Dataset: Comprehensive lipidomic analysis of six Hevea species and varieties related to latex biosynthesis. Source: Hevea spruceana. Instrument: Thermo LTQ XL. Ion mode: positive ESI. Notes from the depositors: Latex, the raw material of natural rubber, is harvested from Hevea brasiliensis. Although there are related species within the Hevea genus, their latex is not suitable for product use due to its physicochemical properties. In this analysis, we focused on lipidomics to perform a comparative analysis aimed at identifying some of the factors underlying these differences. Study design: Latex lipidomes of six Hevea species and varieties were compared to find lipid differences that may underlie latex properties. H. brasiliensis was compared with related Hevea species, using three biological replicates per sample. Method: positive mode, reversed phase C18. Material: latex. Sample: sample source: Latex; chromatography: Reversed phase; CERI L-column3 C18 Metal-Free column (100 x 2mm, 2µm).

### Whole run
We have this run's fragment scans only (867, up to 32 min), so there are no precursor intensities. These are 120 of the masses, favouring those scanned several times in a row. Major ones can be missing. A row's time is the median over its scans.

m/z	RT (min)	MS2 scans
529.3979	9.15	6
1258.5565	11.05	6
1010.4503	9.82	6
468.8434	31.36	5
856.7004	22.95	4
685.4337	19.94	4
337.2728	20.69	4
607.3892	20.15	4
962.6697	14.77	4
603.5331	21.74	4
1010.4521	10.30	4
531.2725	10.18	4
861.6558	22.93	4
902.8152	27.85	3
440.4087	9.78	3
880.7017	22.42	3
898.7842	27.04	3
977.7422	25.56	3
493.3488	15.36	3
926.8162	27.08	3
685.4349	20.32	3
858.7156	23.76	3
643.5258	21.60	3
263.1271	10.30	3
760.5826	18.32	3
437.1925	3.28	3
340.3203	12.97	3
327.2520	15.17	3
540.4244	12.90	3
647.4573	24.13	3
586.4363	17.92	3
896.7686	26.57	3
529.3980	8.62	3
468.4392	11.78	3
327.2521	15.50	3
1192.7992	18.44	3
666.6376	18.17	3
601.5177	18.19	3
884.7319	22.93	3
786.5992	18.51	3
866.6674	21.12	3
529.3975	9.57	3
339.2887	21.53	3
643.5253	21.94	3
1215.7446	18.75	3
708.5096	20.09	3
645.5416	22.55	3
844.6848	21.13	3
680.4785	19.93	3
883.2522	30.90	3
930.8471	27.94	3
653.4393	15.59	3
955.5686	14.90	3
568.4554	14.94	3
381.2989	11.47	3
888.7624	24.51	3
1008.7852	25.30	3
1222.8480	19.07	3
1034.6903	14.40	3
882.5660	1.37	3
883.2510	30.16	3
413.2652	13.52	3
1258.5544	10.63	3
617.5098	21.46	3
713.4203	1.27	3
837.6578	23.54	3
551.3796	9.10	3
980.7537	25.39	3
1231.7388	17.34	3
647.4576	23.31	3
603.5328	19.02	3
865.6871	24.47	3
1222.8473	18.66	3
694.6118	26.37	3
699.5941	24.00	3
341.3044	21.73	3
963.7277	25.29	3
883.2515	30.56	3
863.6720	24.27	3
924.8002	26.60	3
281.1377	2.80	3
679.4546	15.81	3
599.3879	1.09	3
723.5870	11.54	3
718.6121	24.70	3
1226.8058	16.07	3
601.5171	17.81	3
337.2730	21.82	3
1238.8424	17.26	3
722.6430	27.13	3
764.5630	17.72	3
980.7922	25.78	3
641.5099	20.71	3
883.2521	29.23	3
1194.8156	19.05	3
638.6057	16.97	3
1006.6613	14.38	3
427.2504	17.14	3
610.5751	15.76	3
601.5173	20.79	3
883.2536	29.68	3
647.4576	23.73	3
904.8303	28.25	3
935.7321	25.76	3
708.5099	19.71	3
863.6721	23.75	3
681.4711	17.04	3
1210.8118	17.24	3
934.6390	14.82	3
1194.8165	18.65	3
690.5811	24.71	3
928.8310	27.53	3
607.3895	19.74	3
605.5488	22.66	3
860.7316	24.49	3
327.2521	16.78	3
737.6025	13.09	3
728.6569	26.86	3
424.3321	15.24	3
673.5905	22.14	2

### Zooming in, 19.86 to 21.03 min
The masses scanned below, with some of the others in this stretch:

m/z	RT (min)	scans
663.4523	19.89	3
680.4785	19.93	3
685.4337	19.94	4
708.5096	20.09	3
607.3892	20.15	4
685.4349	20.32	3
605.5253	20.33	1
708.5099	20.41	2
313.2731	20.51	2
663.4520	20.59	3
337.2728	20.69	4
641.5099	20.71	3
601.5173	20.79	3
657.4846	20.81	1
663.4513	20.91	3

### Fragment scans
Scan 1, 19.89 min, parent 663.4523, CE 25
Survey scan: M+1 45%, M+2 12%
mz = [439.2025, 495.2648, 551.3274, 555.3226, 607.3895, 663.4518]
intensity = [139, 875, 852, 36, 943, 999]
[M+H]+ of Tris(2,4-di-tert-butylphenyl)phosphate (C42H63O4P); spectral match. CC(C)(C)c1ccc(OP(=O)(Oc2ccc(C(C)(C)C)cc2C(C)(C)C)Oc2ccc(C(C)(C)C)cc2C(C)(C)C)c(C(C)(C)C)c1.
Fragment ions: 495.2648: C30H40O4P+; 551.3274: C34H48O4P+; 607.3895: C38H56O4P+; 663.4518: C42H64O4P+ precursor

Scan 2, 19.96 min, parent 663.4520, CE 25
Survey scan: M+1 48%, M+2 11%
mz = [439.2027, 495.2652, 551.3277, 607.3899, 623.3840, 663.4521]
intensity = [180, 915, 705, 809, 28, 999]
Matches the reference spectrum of Tris(2,4-di-tert-butylphenyl)phosphate. Formula C42H63O4P, ion [M+H]+, structure CC(C)(C)c1ccc(OP(=O)(Oc2ccc(C(C)(C)C)cc2C(C)(C)C)Oc2ccc(C(C)(C)C)cc2C(C)(C)C)c(C(C)(C)C)c1.
Fragment ions: 607.3899: C38H56O4P+; 663.4521: C42H64O4P+ precursor

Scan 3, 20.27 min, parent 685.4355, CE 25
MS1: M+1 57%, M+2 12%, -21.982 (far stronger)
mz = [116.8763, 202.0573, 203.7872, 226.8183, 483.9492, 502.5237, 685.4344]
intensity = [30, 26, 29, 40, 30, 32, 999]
Ion formula C42H63NaO4P+; adduct and structure open. Another ion of the same compound would help confirm this.

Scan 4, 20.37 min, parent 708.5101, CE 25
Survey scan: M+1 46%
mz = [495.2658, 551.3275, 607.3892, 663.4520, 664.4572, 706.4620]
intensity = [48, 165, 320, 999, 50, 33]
Formula candidates: C44H71NO4P+ 0.41.

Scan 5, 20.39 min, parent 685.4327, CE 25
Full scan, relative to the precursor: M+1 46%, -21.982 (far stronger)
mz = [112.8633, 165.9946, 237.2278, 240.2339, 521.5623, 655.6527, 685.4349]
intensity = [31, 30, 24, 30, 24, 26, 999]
Tentative composition C42H63NaO4P+. Another ion of the same compound would help confirm this.

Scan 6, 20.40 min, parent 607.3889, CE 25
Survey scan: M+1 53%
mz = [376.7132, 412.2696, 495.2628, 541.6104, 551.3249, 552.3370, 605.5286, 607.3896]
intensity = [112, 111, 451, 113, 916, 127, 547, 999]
Tentative composition C38H56O4P+.
Fragment ions: 495.2628: C30H40O4P+; 551.3249: C34H48O4P+; 607.3896: C38H56O4P+ precursor

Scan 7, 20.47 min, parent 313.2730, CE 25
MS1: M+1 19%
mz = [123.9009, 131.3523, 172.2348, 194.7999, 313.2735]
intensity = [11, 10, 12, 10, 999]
Tentative composition C19H37O3+. This scan alone may not settle the call.

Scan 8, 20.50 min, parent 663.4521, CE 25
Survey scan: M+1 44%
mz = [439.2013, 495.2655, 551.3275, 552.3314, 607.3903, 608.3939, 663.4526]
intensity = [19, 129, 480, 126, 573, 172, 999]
[M+H]+ of C42H63O4P, probably Tris(2,4-di-tert-butylphenyl)phosphate, CC(C)(C)c1ccc(OP(=O)(Oc2ccc(C(C)(C)C)cc2C(C)(C)C)Oc2ccc(C(C)(C)C)cc2C(C)(C)C)c(C(C)(C)C)c1.

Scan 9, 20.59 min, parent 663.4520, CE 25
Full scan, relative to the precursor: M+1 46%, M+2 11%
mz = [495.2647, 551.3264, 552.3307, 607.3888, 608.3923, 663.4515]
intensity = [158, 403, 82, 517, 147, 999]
[M+H]+ of C42H63O4P, probably Tris(2,4-di-tert-butylphenyl)phosphate, CC(C)(C)c1ccc(OP(=O)(Oc2ccc(C(C)(C)C)cc2C(C)(C)C)Oc2ccc(C(C)(C)C)cc2C(C)(C)C)c(C(C)(C)C)c1. This scan alone may not settle the call.
Fragment ions: 495.2647: C30H40O4P+; 551.3264: C34H48O4P+; 607.3888: C38H56O4P+; 663.4515: C42H64O4P+ precursor
Chance of each structure for C42H63O4P [M+H]+: Tris(2,4-di-tert-butylphenyl)phosphate, CC(C)(C)c1ccc(OP(=O)(Oc2ccc(C(C)(C)C)cc2C(C)(C)C)Oc2ccc(C(C)(C)C)cc2C(C)(C)C)c(C(C)(C)C)c1, p=0.74; tris(3,5-ditert-butylphenyl) phosphate, CC(C)(C)c1cc(OP(=O)(Oc2cc(C(C)(C)C)cc(C(C)(C)C)c2)Oc2cc(C(C)(C)C)cc(C(C)(C)C)c2)cc(C(C)(C)C)c1, p=0.04; not listed, p=0.22

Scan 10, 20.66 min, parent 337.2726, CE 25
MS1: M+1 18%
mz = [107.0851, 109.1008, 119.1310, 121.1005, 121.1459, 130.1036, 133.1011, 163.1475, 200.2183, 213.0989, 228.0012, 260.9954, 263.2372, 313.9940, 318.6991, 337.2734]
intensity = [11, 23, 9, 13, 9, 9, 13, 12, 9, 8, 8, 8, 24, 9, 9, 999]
Ion formula C21H37O3+; adduct and structure open. This scan alone may not settle the call.

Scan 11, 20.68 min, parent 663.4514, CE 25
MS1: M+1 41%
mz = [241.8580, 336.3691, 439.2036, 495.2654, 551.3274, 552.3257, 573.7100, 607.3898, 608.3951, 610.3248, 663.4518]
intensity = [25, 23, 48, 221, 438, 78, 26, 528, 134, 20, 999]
[M+H]+ of C42H63O4P, probably Tris(2,4-di-tert-butylphenyl)phosphate, CC(C)(C)c1ccc(OP(=O)(Oc2ccc(C(C)(C)C)cc2C(C)(C)C)Oc2ccc(C(C)(C)C)cc2C(C)(C)C)c(C(C)(C)C)c1.
Fragment ions: 551.3274: C34H48O4P+; 607.3898: C38H56O4P+; 663.4518: C42H64O4P+ precursor
Chance of each structure for C42H63O4P [M+H]+: Tris(2,4-di-tert-butylphenyl)phosphate, CC(C)(C)c1ccc(OP(=O)(Oc2ccc(C(C)(C)C)cc2C(C)(C)C)Oc2ccc(C(C)(C)C)cc2C(C)(C)C)c(C(C)(C)C)c1, p=0.87; not listed, p=0.13

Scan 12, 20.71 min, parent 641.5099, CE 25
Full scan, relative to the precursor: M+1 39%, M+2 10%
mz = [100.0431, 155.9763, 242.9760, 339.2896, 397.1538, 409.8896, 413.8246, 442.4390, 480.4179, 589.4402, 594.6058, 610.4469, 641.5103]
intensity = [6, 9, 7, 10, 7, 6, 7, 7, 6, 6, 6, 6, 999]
Ion formula C39H70NaO5+; adduct and structure open. This scan alone may not settle the call.

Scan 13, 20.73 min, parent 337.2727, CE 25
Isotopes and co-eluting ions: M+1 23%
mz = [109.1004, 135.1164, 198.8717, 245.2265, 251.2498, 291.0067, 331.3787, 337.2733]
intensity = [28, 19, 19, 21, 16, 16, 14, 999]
Tentative composition C21H37O3+.

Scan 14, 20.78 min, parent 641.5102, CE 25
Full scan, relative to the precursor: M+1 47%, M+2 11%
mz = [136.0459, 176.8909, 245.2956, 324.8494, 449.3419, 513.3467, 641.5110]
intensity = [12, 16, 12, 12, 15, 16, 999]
Tentative composition C39H70NaO5+. This scan alone may not settle the call.

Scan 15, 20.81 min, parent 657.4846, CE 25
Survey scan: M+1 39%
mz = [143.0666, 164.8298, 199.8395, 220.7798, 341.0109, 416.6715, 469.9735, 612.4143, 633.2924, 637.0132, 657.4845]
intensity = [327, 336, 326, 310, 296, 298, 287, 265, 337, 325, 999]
Ion formula C39H70KO5+; adduct and structure open. Another ion of the same compound would help confirm this. Much of the strong signal is not assigned to this ion.

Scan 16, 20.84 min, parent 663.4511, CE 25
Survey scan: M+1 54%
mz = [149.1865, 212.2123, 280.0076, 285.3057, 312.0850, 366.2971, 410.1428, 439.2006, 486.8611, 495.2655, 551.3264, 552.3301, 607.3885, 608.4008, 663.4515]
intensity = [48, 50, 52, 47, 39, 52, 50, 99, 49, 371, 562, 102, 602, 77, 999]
Tentatively Tris(2,4-di-tert-butylphenyl)phosphate, CC(C)(C)c1ccc(OP(=O)(Oc2ccc(C(C)(C)C)cc2C(C)(C)C)Oc2ccc(C(C)(C)C)cc2C(C)(C)C)c(C(C)(C)C)c1 or a related isomer (C42H63O4P, [M+H]+).
Fragment ions: 439.2006: C26H32O4P+; 551.3264: C34H48O4P+; 607.3885: C38H56O4P+; 663.4515: C42H64O4P+ precursor
Chance of each structure for C42H63O4P [M+H]+: Tris(2,4-di-tert-butylphenyl)phosphate, CC(C)(C)c1ccc(OP(=O)(Oc2ccc(C(C)(C)C)cc2C(C)(C)C)Oc2ccc(C(C)(C)C)cc2C(C)(C)C)c(C(C)(C)C)c1, p=0.38; not listed, p=0.62

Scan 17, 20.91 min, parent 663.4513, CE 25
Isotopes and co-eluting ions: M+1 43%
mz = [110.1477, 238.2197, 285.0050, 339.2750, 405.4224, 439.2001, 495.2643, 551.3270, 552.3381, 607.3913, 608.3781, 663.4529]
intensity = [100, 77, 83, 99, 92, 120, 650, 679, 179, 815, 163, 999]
Ion formula C42H64O4P+; adduct and structure open. This scan alone may not settle the call.

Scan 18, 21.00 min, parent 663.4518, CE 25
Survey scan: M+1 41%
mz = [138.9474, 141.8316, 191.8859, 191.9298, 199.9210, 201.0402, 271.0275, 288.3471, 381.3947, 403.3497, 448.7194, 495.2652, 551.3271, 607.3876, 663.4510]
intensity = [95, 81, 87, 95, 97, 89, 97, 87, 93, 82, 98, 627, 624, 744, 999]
Ion formula C42H64O4P+; adduct and structure open. This scan alone may not settle the call.

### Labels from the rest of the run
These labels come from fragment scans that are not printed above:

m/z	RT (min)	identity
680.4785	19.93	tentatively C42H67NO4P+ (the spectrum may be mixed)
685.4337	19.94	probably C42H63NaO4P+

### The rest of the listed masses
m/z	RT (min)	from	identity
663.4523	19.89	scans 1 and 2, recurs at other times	putatively Tris(2,4-di-tert-butylphenyl)phosphate, C42H63O4P [M+H]+, usually a lab contaminant (perhaps background, or a peak's tail)
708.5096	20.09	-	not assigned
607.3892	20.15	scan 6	tentatively C38H56O4P+
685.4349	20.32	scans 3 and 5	probably C42H63NaO4P+
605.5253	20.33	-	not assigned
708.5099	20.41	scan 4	not assigned
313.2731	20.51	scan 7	tentatively C19H37O3+
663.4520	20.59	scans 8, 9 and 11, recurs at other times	likely Tris(2,4-di-tert-butylphenyl)phosphate, C42H63O4P [M+H]+, usually a lab contaminant (perhaps background, or a peak's tail)
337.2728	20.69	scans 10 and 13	probably C21H37O3+
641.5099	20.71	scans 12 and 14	probably C39H70NaO5+
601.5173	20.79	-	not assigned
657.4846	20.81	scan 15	probably C39H70KO5+ (the spectrum may be mixed)
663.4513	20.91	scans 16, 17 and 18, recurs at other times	tentatively Tris(2,4-di-tert-butylphenyl)phosphate or an isomer, C42H63O4P [M+H]+, usually a lab contaminant (perhaps background, or a peak's tail)